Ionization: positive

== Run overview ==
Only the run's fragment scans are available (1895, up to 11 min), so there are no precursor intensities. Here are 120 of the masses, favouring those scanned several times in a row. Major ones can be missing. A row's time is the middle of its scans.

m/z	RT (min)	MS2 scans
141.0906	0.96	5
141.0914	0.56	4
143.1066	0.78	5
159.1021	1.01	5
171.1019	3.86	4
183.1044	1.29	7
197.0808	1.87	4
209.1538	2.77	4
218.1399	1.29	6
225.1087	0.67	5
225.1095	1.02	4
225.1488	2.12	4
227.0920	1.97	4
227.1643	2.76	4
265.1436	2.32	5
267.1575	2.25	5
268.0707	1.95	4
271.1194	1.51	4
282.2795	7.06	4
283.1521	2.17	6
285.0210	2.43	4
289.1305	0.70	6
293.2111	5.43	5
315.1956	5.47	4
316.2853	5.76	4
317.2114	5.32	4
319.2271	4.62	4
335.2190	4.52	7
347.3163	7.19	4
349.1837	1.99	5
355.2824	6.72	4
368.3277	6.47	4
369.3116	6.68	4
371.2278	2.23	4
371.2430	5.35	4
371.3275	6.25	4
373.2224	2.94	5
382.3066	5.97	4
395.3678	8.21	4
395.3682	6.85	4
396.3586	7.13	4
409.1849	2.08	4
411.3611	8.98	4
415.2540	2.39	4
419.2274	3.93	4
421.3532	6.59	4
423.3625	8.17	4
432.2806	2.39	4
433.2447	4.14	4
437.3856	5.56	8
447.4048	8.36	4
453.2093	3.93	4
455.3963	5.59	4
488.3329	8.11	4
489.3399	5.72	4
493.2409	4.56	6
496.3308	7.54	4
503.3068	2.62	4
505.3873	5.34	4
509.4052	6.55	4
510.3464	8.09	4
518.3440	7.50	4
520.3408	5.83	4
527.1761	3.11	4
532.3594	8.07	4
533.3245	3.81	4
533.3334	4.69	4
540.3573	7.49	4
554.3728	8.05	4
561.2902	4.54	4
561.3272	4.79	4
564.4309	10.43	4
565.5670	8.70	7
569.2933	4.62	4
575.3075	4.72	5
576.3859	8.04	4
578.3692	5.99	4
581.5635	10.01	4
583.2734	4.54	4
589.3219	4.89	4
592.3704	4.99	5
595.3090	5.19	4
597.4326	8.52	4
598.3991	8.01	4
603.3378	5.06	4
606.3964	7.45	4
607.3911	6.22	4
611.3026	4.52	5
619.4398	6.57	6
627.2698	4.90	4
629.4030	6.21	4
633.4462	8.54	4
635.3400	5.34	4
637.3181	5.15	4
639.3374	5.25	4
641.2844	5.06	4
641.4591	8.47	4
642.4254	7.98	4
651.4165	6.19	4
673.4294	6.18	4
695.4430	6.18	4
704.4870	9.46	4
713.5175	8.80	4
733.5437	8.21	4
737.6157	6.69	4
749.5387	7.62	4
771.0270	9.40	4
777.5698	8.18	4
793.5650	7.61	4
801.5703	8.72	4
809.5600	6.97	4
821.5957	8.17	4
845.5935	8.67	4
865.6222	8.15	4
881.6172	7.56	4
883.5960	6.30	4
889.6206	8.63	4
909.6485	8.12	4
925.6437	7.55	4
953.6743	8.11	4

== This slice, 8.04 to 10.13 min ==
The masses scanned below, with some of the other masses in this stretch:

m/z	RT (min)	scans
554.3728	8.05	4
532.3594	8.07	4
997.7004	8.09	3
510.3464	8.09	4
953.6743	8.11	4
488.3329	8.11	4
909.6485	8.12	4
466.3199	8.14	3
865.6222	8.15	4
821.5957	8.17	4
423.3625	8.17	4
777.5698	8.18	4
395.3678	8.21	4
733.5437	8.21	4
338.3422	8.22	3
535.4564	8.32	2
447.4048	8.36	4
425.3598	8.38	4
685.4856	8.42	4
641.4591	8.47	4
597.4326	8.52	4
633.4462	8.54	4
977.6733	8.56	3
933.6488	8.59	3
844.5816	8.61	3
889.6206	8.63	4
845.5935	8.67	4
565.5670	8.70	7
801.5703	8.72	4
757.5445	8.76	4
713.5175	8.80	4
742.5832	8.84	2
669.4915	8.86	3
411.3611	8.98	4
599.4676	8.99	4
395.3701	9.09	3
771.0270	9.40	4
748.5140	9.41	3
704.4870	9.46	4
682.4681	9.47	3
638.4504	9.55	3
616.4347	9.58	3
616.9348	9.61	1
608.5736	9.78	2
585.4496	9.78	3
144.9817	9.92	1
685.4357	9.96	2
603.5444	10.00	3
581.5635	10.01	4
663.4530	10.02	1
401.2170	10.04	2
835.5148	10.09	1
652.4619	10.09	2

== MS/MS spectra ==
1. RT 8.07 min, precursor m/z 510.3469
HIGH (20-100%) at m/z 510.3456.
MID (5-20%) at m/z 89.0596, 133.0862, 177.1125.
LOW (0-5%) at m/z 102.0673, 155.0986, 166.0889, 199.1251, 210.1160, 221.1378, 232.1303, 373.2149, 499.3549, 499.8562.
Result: Best ion formula, uncertain: C25H54NO5P2+. This scan alone may not settle the call.

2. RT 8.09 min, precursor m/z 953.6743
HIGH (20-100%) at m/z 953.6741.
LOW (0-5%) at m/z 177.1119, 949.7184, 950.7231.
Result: Best ion formula, uncertain: C48H98NaO16+. Another ion of the same compound would help confirm this.

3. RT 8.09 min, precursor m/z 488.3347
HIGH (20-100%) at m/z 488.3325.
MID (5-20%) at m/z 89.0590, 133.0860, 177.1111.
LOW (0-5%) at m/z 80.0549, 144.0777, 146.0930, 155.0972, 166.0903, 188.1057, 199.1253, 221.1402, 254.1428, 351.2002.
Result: Fragments with one fitting formula: 89.0590 C4H9O2+. Formula: undetermined. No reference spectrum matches.

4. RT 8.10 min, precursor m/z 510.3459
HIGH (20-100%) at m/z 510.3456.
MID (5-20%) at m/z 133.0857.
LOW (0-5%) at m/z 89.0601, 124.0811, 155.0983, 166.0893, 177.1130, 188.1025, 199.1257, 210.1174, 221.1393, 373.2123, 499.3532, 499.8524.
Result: Best ion formula, uncertain: C25H54NO5P2+. This scan alone may not settle the call.

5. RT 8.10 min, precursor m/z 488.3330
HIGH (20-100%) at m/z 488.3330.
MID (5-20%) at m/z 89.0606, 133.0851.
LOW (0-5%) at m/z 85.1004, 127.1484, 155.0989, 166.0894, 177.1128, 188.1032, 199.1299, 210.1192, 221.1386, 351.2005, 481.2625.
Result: Fragments with one fitting formula: 127.1484 C9H19+, 85.1004 C6H13+. Formula: undetermined. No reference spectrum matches.

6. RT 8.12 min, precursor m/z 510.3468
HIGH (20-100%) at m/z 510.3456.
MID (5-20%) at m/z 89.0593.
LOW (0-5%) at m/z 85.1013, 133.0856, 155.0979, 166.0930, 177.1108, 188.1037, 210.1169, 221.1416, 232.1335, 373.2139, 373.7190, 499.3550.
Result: Best ion formula, uncertain: C25H54NO5P2+. This scan alone may not settle the call.

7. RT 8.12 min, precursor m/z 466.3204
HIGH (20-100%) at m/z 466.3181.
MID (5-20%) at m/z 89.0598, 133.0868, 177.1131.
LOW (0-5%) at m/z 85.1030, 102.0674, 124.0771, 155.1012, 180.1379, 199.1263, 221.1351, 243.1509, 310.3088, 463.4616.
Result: Fragments with one fitting formula: 89.0598 C4H9O2+. Formula: undetermined. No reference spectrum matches.

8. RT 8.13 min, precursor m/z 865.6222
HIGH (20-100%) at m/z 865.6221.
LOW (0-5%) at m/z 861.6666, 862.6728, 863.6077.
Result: Best ion formula, uncertain: C44H90NaO14+. Another ion of the same compound would help confirm this.

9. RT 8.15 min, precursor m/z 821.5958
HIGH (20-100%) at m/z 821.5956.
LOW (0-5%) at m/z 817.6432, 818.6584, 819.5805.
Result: Best ion formula, uncertain: C42H86NaO13+. Another ion of the same compound would help confirm this.

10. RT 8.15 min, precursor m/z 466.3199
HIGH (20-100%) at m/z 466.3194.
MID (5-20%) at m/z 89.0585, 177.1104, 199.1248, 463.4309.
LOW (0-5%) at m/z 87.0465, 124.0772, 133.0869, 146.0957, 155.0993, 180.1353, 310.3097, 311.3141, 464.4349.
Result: Fragments with one fitting formula: 146.0957 C10H12N+. Formula: undetermined. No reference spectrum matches.

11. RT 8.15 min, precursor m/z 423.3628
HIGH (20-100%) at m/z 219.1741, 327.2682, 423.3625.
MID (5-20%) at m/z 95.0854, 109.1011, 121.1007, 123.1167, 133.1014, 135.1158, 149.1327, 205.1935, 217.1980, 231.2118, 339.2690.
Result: C30H47O+; most likely C30H46O as [M+H]+. No structure assigned. (p = 0.83).
Peak assignments:
  95.0854: C7H11+
  109.1011: C8H13+
  121.1007: C9H13+
  123.1167: C9H15+
  135.1158: C10H15+
  149.1327: C11H17+
  219.1741: C15H23O+
  327.2682: C23H35O+ loss of C7H12
  339.2690: C24H35O+ loss of C6H12
  423.3625: C30H47O+ (precursor)

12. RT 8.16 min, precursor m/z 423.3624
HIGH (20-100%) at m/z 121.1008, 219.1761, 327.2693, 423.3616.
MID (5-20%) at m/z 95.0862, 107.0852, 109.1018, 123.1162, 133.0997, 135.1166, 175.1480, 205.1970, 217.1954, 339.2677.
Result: C30H47O+; most likely C30H46O as [M+H]+. No structure assigned. (p = 0.84).
Peak assignments:
  95.0862: C7H11+
  107.0852: C8H11+
  109.1018: C8H13+
  121.1008: C9H13+
  123.1162: C9H15+
  135.1166: C10H15+
  175.1480: C13H19+
  217.1954: C16H25+
  327.2693: C23H35O+ loss of C7H12
  339.2677: C24H35O+ loss of C6H12
  423.3616: C30H47O+ (precursor)

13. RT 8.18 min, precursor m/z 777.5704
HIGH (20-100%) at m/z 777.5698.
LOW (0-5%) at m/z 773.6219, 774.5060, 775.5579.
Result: Best ion formula, uncertain: C40H82NaO12+. Another ion of the same compound would help confirm this.

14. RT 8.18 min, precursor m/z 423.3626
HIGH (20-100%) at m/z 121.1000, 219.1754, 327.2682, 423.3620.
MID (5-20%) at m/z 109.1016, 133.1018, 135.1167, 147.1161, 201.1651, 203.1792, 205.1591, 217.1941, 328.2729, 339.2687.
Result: C30H47O+; most likely C30H46O as [M+H]+. No structure assigned. (p = 0.83).
Peak assignments:
  109.1016: C8H13+
  135.1167: C10H15+
  147.1161: C11H15+
  203.1792: C15H23+
  205.1591: C14H21O+
  217.1941: C16H25+
  327.2682: C23H35O+ loss of C7H12
  339.2687: C24H35O+ loss of C6H12
  423.3620: C30H47O+ (precursor)

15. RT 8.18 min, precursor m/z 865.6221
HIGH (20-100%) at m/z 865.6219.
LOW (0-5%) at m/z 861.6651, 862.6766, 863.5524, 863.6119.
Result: Best ion formula, uncertain: C44H90NaO14+. Another ion of the same compound would help confirm this.

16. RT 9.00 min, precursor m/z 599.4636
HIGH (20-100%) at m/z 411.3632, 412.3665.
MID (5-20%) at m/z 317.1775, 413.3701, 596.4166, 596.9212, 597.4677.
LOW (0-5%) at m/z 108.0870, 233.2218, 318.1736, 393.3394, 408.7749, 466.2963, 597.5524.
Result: Best ion formula, uncertain: C38H63O5+. This scan alone may not settle the call. (p = 0.90).
Peak assignments:
  411.3632: C29H47O+

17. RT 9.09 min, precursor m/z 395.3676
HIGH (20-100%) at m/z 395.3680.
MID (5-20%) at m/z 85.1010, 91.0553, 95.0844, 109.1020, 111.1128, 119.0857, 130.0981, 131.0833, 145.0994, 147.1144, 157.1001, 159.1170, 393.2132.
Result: Best ion formula, uncertain: C29H47+.

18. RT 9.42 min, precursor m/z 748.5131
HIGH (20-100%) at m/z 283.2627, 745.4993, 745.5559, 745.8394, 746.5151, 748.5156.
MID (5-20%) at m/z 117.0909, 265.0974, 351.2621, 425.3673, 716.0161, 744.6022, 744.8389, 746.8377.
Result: Fragments with one fitting formula: 117.0909 C6H13O2+. Formula: undetermined. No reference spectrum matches.

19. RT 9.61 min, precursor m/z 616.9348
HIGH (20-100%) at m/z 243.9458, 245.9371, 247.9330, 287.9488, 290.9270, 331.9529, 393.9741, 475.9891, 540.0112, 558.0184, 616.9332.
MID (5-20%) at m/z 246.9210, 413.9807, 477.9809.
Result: Likely inorganic or metal-containing ion. This scan alone may not settle the call. (p = 0.62)

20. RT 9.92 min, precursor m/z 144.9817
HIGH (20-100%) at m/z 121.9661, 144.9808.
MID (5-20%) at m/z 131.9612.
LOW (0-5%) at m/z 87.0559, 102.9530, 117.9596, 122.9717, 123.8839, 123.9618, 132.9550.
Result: Likely inorganic or metal-containing ion. (p = 0.80)

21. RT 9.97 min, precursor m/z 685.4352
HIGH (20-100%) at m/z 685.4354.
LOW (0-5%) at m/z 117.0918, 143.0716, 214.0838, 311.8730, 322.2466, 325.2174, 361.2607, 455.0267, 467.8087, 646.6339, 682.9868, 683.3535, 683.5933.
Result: Ion formula C42H63NaO4P+; adduct and structure open. Another ion of the same compound would help confirm this.

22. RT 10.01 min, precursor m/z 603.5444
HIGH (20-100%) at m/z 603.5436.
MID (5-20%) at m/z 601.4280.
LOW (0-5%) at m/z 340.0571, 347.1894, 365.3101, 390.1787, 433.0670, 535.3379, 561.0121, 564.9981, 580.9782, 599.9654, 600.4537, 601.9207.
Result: Best ion formula, uncertain: C36H72N2NaO3+. Another ion of the same compound would help confirm this.

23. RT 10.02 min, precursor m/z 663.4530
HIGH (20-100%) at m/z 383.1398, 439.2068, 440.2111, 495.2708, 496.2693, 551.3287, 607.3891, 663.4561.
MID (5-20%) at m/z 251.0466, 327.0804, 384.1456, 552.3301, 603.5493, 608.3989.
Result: Likely Tris(2,4-di-tert-butylphenyl)phosphate, CC(C)(C)c1ccc(OP(=O)(Oc2ccc(C(C)(C)C)cc2C(C)(C)C)Oc2ccc(C(C)(C)C)cc2C(C)(C)C)c(C(C)(C)C)c1 (C42H63O4P, [M+H]+).

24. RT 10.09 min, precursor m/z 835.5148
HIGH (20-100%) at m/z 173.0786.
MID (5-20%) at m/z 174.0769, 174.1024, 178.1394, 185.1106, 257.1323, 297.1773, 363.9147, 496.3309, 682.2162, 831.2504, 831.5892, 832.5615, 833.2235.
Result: Fragments with one fitting formula: 174.1024 C10H12N3+. Formula: undetermined. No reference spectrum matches.

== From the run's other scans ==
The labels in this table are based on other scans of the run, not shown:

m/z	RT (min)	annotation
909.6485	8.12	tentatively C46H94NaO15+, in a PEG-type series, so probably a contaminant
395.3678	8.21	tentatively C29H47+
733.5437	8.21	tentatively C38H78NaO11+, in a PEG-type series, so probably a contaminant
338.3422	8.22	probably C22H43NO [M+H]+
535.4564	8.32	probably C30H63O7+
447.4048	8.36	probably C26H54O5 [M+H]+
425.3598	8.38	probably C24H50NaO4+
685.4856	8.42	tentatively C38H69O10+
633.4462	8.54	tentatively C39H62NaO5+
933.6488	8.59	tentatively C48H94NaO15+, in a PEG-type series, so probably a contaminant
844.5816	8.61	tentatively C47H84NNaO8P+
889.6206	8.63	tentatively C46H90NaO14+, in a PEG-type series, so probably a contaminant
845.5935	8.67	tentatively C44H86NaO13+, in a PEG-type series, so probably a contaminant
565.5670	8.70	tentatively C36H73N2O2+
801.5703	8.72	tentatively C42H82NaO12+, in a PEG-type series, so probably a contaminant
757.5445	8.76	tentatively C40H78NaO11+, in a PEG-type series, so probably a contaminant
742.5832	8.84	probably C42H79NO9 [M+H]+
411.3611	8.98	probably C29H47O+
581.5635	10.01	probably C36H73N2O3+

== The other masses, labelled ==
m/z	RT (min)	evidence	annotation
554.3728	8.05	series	probably an ethoxylated polymer, one of a series 44.026 Da apart in neutral mass
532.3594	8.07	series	probably an ethoxylated polymer, one of a series 44.026 Da apart in neutral mass
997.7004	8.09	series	probably an ethoxylated polymer, one of a series 44.026 Da apart in neutral mass
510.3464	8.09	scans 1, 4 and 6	tentatively C25H54NO5P2+, in a PEG-type series, so probably a contaminant
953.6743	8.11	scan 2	tentatively C48H98NaO16+, in a PEG-type series, so probably a contaminant
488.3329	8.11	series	probably an ethoxylated polymer, one of a series 44.026 Da apart in neutral mass
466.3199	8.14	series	probably an ethoxylated polymer, one of a series 44.026 Da apart in neutral mass
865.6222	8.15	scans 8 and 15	tentatively C44H90NaO14+, in a PEG-type series, so probably a contaminant
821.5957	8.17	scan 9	tentatively C42H86NaO13+, in a PEG-type series, so probably a contaminant
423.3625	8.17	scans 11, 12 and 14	probably C30H46O [M+H]+
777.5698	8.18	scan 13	tentatively C40H82NaO12+, in a PEG-type series, so probably a contaminant
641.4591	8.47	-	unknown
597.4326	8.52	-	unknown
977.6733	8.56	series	probably an ethoxylated polymer, one of a series 44.026 Da apart in neutral mass
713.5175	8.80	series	probably an ethoxylated polymer, one of a series 44.026 Da apart in neutral mass
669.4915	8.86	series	probably an ethoxylated polymer, one of a series 44.026 Da apart in neutral mass
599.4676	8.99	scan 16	tentatively C38H63O5+
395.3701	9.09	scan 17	tentatively C29H47+
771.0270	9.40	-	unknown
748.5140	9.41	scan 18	unknown
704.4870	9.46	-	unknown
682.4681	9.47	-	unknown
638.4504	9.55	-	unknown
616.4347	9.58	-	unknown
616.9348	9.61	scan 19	probably an inorganic or metal-containing ion
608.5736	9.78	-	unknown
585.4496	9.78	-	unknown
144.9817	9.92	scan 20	probably an inorganic or metal-containing ion
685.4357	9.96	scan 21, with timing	probably [M+Na]+ of the molecule that gives 663.4530 (likely Tris(2,4-di-tert-butylphenyl)phosphate), usually a lab contaminant
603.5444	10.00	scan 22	tentatively C36H72N2NaO3+
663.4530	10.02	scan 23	likely Tris(2,4-di-tert-butylphenyl)phosphate, C42H63O4P [M+H]+, usually a lab contaminant
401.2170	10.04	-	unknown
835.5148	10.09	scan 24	unknown
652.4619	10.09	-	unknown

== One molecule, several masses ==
- At 10.02 min, 2 masses probably come from one molecule, likely Tris(2,4-di-tert-butylphenyl)phosphate (C42H63O4P), usually a lab contaminant: 663.4530 [M+H]+ and 685.4357 [M+Na]+.